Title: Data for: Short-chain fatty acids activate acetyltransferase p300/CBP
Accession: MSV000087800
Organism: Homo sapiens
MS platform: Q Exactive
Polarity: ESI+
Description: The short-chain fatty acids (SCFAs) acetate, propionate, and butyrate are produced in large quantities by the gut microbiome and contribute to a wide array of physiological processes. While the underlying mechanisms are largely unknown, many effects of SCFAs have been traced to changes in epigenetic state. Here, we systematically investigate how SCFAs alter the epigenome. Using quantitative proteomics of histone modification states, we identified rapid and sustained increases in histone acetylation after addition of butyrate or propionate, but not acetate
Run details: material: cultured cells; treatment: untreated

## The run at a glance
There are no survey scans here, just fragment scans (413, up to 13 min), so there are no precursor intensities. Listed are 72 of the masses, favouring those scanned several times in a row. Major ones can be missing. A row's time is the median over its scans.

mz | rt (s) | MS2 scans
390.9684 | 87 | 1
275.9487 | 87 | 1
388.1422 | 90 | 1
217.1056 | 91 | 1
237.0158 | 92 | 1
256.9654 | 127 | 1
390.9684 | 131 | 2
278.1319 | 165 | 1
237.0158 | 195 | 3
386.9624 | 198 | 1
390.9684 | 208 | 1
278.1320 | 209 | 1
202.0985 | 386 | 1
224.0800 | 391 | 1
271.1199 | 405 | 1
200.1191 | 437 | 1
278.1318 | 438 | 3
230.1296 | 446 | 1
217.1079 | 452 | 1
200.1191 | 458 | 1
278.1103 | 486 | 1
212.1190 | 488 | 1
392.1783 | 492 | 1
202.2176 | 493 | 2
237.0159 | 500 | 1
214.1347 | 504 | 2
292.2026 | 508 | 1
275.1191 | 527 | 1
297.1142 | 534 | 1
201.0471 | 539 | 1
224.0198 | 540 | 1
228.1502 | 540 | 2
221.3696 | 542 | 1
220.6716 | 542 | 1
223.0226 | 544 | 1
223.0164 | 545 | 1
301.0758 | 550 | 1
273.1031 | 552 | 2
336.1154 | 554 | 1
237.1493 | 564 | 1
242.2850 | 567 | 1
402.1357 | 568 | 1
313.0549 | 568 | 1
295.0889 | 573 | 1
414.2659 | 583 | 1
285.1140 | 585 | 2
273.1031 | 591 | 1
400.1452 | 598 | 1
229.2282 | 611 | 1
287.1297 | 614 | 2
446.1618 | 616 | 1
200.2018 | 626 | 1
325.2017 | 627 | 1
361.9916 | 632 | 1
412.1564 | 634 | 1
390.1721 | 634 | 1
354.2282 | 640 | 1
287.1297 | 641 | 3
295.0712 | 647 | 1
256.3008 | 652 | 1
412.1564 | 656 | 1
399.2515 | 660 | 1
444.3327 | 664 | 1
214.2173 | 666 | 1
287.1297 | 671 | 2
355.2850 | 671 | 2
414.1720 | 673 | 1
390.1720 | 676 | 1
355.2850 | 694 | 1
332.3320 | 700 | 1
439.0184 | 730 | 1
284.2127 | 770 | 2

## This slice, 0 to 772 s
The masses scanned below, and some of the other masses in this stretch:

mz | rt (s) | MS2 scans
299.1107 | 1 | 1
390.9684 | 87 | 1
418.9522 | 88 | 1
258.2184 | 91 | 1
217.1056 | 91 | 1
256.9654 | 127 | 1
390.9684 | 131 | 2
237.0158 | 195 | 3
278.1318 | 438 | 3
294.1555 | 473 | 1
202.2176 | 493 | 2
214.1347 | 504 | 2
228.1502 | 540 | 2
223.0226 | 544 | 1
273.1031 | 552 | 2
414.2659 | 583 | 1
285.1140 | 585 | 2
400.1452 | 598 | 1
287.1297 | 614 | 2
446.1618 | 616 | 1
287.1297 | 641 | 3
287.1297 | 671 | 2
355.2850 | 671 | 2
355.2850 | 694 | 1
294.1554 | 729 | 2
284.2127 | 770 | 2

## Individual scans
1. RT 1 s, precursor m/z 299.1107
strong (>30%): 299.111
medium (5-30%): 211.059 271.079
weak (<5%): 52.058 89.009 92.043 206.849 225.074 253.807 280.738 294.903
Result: Tentatively Triethyl citrate, CCOC(=O)CC(O)(CC(=O)OCC)C(=O)OCC (C12H20O7, [M+Na]+). A better scan would help confirm this.
Ranked candidates for C12H20O7 [M+Na]+:
  Triethyl citrate, CCOC(=O)CC(O)(CC(=O)OCC)C(=O)OCC (64%)
  none of these (36%)
Peak assignments:
  m/z 299.111 C12H20NaO7+ precursor
  m/z 271.079 C10H16NaO7+ loss of C2H4
  m/z 225.074 C9H14NaO5+ loss of C3H6O2
  m/z 211.059 C8H12NaO5+ loss of C4H8O2

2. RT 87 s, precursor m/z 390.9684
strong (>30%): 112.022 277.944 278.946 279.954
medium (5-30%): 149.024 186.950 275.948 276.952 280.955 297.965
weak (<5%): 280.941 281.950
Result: Reads as inorganic or metal-containing ion.

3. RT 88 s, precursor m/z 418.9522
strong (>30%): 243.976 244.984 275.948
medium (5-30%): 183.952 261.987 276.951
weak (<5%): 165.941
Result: Reads as inorganic or metal-containing ion.

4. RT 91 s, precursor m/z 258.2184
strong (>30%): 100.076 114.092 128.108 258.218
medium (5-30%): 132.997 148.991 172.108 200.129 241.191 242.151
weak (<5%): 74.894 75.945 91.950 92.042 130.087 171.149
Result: Ion C13H28N3O2+, likely [M+H]+ of C13H27N3O2; structure open.
Ranked candidates for C13H27N3O2 [M+H]+:
  CCCC(=O)NCCCCNCCCNC(C)=O (in silico) (12%)
  CCCC(=O)NCCCNCCCCNC(C)=O (in silico) (7%)
  none of these (81%)
Peak assignments:
  m/z 258.218 C13H28N3O2+ precursor
  m/z 241.191 C13H25N2O2+ loss of NH3
  m/z 172.108 C7H14N3O2+ loss of C6H14
  m/z 171.149 C9H19N2O+ loss of C4H9NO
  m/z 130.087 C6H12NO2+
  m/z 128.108 C7H14NO+
  m/z 114.092 C6H12NO+
  m/z 100.076 C5H10NO+

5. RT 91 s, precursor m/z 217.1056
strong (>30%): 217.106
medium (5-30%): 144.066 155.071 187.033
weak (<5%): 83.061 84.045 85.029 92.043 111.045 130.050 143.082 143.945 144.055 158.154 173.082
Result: Low-mass fragments fit 173.082 C8H13O4+, 155.071 C8H11O3+, 144.066 C6H10NO3+, 143.082 C6H11N2O2+, 83.061 C4H7N2+.

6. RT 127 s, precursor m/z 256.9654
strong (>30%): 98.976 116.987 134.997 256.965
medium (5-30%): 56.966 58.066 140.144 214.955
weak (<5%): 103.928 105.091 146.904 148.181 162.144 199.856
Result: Reads as inorganic or metal-containing ion.

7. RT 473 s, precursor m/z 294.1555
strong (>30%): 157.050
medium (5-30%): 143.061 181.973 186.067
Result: Likely Triethyl citrate, CCOC(=O)CC(O)(CC(=O)OCC)C(=O)OCC (C12H20O7, [M+NH4]+). Class: Carboxylic acids and derivatives.
Ranked candidates for C12H20O7 [M+NH4]+:
  Triethyl citrate, CCOC(=O)CC(O)(CC(=O)OCC)C(=O)OCC (78%)
  none of these (22%)

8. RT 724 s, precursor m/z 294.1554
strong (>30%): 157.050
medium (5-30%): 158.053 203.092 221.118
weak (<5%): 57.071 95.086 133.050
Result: Likely Triethyl citrate, CCOC(=O)CC(O)(CC(=O)OCC)C(=O)OCC (C12H20O7, [M+NH4]+).
Ranked candidates for C12H20O7 [M+NH4]+:
  Triethyl citrate, CCOC(=O)CC(O)(CC(=O)OCC)C(=O)OCC (88%)
  none of these (12%)
Peak assignments:
  m/z 203.092 C9H15O5+ loss of C3H9NO2
  m/z 95.086 C7H11+
  m/z 57.071 C4H9+

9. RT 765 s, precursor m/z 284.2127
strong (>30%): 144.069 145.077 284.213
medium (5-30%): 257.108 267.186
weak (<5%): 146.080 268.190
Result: Losses from the precursor: NH3 to 267.186. Formula candidates: C18H26N3+, score 0.95. Top candidate: [M+H]+ of C18H25N3. Under C18H26N3+: fragment formulas: 267.186 C18H23N2+, 145.077 C9H9N2+.

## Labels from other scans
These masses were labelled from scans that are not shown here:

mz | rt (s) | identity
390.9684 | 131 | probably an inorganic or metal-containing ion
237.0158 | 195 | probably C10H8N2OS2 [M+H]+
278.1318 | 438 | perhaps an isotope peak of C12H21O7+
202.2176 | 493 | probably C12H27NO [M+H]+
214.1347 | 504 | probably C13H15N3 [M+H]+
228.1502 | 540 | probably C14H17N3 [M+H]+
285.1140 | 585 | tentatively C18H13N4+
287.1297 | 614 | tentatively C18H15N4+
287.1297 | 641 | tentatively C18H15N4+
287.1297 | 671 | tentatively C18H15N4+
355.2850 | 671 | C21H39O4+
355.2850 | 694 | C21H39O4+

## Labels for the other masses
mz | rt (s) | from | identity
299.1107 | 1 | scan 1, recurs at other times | tentatively Triethyl citrate, C12H20O7 [M+Na]+, usually a lab contaminant (perhaps background, or a peak's tail)
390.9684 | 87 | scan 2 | probably an inorganic or metal-containing ion
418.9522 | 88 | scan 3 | probably an inorganic or metal-containing ion
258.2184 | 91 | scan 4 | probably C13H27N3O2 [M+H]+
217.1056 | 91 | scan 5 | unknown
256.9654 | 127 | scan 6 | probably an inorganic or metal-containing ion
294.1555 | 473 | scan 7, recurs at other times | likely Triethyl citrate, C12H20O7 [M+NH4]+, usually a lab contaminant (perhaps background, or a peak's tail)
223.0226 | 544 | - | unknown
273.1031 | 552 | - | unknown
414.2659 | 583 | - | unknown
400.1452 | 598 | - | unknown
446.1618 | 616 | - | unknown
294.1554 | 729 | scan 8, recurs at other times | likely Triethyl citrate, C12H20O7 [M+NH4]+, usually a lab contaminant (perhaps background, or a peak's tail)
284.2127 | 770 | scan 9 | unknown